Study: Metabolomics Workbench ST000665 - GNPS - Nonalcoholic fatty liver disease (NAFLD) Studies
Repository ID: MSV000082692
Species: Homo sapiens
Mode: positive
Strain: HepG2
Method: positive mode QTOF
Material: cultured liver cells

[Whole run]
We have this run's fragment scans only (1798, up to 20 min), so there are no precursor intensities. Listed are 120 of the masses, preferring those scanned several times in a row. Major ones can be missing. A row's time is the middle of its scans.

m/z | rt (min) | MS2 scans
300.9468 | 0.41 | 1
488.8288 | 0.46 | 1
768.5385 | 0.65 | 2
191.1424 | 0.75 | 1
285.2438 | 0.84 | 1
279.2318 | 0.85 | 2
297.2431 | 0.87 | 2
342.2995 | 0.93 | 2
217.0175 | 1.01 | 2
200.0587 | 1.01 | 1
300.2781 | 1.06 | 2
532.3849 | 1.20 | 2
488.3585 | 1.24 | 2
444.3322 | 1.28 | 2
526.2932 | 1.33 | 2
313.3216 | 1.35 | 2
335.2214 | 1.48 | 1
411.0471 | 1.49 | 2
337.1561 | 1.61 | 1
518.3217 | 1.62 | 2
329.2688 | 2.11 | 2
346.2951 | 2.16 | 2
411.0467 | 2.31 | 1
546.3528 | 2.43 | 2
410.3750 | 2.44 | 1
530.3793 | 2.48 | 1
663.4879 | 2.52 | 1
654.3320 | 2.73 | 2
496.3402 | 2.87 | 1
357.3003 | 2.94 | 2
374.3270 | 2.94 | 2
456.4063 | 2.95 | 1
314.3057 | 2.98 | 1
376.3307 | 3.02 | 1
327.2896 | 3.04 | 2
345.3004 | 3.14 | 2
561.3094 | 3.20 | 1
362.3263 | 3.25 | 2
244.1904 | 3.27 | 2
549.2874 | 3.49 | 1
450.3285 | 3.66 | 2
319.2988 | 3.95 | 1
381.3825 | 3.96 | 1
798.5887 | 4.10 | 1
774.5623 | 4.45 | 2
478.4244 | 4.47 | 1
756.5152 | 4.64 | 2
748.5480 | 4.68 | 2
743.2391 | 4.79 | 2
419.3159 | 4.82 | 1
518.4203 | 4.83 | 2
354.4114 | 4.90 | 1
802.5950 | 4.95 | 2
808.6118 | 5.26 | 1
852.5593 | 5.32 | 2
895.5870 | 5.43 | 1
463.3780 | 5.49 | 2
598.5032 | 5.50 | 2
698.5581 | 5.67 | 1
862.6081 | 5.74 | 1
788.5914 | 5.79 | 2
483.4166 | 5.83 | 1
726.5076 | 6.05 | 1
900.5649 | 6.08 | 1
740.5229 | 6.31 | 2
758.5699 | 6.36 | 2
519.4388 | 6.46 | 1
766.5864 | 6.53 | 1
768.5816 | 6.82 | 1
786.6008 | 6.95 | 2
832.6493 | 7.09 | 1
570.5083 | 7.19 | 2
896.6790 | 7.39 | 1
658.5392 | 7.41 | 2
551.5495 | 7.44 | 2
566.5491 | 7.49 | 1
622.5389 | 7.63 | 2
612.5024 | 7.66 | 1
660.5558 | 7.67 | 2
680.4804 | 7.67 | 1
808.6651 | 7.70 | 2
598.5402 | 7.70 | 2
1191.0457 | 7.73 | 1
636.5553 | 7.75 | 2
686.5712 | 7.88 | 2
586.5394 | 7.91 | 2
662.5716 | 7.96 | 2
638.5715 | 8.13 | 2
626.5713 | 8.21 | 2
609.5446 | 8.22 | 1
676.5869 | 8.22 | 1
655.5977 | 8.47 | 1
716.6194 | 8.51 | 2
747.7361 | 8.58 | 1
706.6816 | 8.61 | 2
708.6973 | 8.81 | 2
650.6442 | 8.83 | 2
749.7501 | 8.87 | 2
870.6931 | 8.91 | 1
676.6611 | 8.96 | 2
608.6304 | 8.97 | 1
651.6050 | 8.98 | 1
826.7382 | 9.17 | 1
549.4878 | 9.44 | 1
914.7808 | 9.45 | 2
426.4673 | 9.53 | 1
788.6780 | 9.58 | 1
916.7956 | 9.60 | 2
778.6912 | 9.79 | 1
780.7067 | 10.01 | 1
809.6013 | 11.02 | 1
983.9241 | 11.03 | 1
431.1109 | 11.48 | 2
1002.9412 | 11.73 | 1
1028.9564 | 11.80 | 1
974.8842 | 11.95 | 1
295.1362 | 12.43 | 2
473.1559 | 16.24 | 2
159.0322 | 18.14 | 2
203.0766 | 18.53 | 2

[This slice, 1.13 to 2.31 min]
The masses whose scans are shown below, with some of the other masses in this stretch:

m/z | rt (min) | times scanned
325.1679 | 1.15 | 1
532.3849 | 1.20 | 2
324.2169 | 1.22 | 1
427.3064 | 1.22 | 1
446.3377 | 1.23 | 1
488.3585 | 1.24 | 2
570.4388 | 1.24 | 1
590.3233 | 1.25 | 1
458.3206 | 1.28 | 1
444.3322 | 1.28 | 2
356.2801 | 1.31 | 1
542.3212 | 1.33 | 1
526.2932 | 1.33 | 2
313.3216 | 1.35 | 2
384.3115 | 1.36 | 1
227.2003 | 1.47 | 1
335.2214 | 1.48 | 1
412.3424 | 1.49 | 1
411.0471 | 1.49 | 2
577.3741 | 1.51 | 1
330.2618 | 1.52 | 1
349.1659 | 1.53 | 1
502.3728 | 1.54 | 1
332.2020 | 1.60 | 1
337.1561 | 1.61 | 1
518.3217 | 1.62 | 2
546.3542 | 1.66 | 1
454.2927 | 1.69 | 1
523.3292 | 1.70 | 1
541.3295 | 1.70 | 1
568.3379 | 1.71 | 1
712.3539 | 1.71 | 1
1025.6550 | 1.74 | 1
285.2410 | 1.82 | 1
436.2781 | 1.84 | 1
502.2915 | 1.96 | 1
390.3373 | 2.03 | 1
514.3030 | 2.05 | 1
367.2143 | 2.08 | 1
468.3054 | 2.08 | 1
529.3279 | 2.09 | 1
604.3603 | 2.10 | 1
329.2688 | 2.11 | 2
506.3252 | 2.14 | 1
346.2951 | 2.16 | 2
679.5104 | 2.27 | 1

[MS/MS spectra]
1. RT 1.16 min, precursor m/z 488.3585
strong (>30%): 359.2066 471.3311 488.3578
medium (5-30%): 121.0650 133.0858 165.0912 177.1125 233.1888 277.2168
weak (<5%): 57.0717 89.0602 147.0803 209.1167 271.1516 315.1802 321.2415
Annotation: [M+NH4]+ of C26H46O7, probably CC(C)(C)CC(C)(C)c1ccc(OCCOCCOCCOCCOCCOCCO)cc1. Likely class: Benzene and substituted derivatives.
Chance of each structure for C26H46O7 [M+NH4]+: 0.78 CC(C)(C)CC(C)(C)c1ccc(OCCOCCOCCOCCOCCOCCO)cc1 | 0.22 other
Fragment ions: 121.0650 = C8H9O+ | 165.0912 = C10H13O2+ | 209.1167 = C12H17O3+ | 233.1888 = C16H25O+ from *CCOc1ccc(C(C)(C)CC(C)(C)C)cc1 | 359.2066 = C18H31O7+ from *c1ccc(OCCOCCOCCOCCOCCOCCO)cc1 | 471.3311 = C26H47O7+ loss of NH3 | 488.3578 = precursor

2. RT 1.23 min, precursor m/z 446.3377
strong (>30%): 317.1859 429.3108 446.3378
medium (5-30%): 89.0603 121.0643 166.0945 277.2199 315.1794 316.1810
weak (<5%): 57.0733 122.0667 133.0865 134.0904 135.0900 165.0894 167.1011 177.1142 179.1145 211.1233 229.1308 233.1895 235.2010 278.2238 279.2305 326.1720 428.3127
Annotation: Tentative composition C24H46NO6+. What was isolated is the M+2 isotope of that ion.

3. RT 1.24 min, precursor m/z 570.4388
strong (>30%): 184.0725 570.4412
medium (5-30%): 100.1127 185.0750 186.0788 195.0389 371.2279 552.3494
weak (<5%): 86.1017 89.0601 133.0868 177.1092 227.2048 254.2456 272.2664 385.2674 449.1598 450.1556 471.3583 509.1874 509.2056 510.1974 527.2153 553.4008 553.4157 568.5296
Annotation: By mass alone: 133.0868 C6H13O3+, 100.1127 C6H14N+.

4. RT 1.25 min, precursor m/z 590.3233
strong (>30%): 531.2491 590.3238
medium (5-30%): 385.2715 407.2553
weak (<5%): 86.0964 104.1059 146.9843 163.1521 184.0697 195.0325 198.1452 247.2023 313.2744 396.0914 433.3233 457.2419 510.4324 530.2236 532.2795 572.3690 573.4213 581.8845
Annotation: A weak lead: LPC 22:6, C30H50NO7P, [M+Na]+.
Fragment ions: 146.9843 = C4H4O4P+ | 531.2491 = C27H41NaO7P+ loss of C3H9N | 590.3238 = precursor

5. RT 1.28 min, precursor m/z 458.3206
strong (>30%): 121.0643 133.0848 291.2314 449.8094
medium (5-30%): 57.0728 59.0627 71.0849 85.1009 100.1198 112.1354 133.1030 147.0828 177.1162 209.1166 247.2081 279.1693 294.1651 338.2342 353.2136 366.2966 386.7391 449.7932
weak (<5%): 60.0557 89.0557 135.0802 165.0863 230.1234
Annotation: By mass alone: 85.1009 C6H13+, 71.0849 C5H11+.

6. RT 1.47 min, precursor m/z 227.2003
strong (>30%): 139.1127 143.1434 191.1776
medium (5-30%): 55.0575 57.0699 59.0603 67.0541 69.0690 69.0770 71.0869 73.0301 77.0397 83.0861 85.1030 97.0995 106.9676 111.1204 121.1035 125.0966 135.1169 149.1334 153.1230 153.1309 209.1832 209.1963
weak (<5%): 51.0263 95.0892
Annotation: By mass alone: 143.1434 C9H19O+, 139.1127 C9H15O+, 125.0966 C8H13O+, 83.0861 C6H11+, 69.0690 C5H9+, 67.0541 C5H7+, 57.0699 C4H9+.

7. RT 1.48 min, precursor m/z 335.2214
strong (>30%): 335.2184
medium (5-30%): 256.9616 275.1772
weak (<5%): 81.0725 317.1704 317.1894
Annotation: Tentative composition C18H32NaO4+. This ion alone may not settle the call.

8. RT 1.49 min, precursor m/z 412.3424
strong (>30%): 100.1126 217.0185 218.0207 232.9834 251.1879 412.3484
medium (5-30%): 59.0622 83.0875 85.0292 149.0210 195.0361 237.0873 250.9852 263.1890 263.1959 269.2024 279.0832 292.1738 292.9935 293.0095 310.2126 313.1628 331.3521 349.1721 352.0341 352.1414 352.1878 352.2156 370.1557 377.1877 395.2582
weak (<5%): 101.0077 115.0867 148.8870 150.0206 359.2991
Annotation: Tentative composition C24H46NO4+.

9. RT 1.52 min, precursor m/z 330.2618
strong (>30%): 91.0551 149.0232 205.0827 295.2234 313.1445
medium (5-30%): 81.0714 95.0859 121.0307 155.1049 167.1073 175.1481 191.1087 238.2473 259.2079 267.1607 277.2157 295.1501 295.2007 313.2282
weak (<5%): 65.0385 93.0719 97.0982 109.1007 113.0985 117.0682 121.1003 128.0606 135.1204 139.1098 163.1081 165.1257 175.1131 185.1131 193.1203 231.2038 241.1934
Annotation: Composition C18H36NO4+; not identified further.

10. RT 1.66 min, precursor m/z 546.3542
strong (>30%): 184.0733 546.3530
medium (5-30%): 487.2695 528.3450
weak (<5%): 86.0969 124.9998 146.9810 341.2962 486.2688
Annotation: A weak lead: LPC 20:3, C28H52NO7P, [M+H]+.
Fragment ions: 124.9998 = C2H6O4P+ | 184.0733 = C5H15NO4P+ | 528.3450 = C28H51NO6P+ loss of H2O | 546.3530 = precursor

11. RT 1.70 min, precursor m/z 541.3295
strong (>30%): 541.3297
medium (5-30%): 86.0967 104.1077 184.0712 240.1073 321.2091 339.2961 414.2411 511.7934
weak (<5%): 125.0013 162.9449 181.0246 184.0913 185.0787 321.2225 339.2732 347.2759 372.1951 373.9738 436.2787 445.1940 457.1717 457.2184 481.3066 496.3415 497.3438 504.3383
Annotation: Precursor loses C2H4O2 to 481.3066. By mass alone: 104.1077 C5H14NO+, 86.0967 C5H12N+.

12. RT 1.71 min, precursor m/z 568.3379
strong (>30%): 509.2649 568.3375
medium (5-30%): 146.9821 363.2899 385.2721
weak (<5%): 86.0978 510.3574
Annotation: Appears at about the same time as scan 10, and the two masses fit one molecule, C28H52NO7P, as [M+H]+ there and [M+Na]+ here. [M+Na]+ of LPC 20:3, C28H52NO7P.
Fragment ions: 146.9821 = C2H5NaO4P+ | 363.2899 = C23H39O3+ | 509.2649 = C25H43NaO7P+ loss of C3H9N | 568.3375 = precursor

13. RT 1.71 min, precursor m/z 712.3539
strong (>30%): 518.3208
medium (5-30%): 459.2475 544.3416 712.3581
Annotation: Ranked ion formulas (unconfirmed): C35H54NO14+ 0.14.

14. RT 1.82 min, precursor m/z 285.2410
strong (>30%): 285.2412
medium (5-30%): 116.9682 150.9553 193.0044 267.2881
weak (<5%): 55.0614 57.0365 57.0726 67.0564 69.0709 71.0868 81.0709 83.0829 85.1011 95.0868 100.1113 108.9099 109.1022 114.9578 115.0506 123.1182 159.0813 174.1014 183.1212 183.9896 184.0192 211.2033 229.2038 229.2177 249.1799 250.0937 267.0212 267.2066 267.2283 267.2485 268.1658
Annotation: By mass alone: 85.1011 C6H13+, 81.0709 C6H9+, 69.0709 C5H9+.

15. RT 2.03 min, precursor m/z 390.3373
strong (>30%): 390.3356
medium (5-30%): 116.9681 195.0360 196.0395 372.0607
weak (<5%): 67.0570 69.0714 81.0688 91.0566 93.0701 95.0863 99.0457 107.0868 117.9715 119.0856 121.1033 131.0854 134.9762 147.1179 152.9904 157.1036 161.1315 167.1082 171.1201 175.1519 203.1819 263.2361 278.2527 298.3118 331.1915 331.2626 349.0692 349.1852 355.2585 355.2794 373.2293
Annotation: Tentative composition C25H44NO2+.

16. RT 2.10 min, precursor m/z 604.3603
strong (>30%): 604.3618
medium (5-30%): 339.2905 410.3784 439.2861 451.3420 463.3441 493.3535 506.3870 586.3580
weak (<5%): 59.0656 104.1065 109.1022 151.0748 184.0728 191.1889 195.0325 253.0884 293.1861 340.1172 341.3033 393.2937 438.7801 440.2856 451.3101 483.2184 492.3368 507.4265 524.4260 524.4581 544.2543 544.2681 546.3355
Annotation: Precursor loses C2H8NO4P to 463.3441. Ranked ion formulas (unconfirmed): C30H55NO9P+ 0.14.

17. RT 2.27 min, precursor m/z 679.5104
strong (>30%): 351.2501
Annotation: Likely the lipid MG 16:1 (C19H36O4, [2M+Na]+). This ion alone may not settle the call.
Fragment ions: 351.2501 = C19H36NaO4+

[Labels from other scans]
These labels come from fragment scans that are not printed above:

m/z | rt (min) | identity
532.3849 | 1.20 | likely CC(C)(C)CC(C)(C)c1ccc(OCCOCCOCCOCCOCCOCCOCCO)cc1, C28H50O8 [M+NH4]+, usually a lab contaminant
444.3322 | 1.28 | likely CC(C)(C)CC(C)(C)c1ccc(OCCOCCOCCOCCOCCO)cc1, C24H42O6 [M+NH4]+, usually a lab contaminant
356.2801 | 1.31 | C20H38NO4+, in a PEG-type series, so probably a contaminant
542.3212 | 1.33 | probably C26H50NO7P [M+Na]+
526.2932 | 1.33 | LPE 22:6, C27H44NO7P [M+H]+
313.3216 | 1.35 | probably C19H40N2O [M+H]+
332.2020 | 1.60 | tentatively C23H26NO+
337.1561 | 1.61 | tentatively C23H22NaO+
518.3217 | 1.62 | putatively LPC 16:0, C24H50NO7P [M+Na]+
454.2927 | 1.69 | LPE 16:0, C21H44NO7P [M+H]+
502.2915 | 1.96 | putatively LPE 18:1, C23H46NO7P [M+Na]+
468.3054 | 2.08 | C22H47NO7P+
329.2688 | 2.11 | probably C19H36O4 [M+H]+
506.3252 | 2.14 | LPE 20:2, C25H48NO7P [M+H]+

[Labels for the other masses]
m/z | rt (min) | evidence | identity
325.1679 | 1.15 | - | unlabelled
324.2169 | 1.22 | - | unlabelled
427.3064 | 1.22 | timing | probably [M+H]+ of the molecule that gives 444.3322 (likely CC(C)(C)CC(C)(C)c1ccc(OCCOCCOCCOCCOCCO)cc1), usually a lab contaminant
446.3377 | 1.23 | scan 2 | perhaps an isotope peak of C24H46NO6+
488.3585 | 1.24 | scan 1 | likely CC(C)(C)CC(C)(C)c1ccc(OCCOCCOCCOCCOCCOCCO)cc1, C26H46O7 [M+NH4]+, usually a lab contaminant
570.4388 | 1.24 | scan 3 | unlabelled
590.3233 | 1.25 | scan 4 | tentatively LPC 22:6, C30H50NO7P [M+Na]+
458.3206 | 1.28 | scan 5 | unlabelled
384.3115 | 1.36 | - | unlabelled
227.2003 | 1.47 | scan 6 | unlabelled
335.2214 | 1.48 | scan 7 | tentatively C18H32NaO4+
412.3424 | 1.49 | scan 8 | tentatively C24H46NO4+
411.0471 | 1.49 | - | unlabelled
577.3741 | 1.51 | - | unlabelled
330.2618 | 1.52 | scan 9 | probably C18H36NO4+
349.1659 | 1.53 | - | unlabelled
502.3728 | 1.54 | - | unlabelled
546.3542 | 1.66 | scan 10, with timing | probably [M+H]+ of the molecule that gives 568.3379 (LPC 20:3)
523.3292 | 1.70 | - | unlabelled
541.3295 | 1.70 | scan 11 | unlabelled
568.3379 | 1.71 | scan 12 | LPC 20:3, C28H52NO7P [M+Na]+
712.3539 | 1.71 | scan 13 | unlabelled
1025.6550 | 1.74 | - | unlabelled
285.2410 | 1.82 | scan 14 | unlabelled
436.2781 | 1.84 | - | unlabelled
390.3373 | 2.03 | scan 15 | tentatively C25H44NO2+
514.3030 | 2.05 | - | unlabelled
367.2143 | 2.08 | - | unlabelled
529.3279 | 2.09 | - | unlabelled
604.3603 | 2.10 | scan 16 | unlabelled
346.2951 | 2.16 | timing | probably [M+NH4]+ of the molecule that gives 329.2688 (C19H36O4)
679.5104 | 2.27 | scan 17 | likely MG 16:1, C19H36O4 [2M+Na]+

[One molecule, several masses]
- At 1.28 min, 2 masses probably come from one molecule, likely CC(C)(C)CC(C)(C)c1ccc(OCCOCCOCCOCCOCCO)cc1 (C24H42O6), usually a lab contaminant: 444.3322 [M+NH4]+ and 427.3064 [M+H]+.
- At 1.71 min, 2 masses probably come from one molecule, LPC 20:3 (C28H52NO7P): 568.3379 [M+Na]+ and 546.3542 [M+H]+.
- At 2.11 min, 2 masses probably come from one molecule, C19H36O4: 329.2688 [M+H]+ and 346.2951 [M+NH4]+.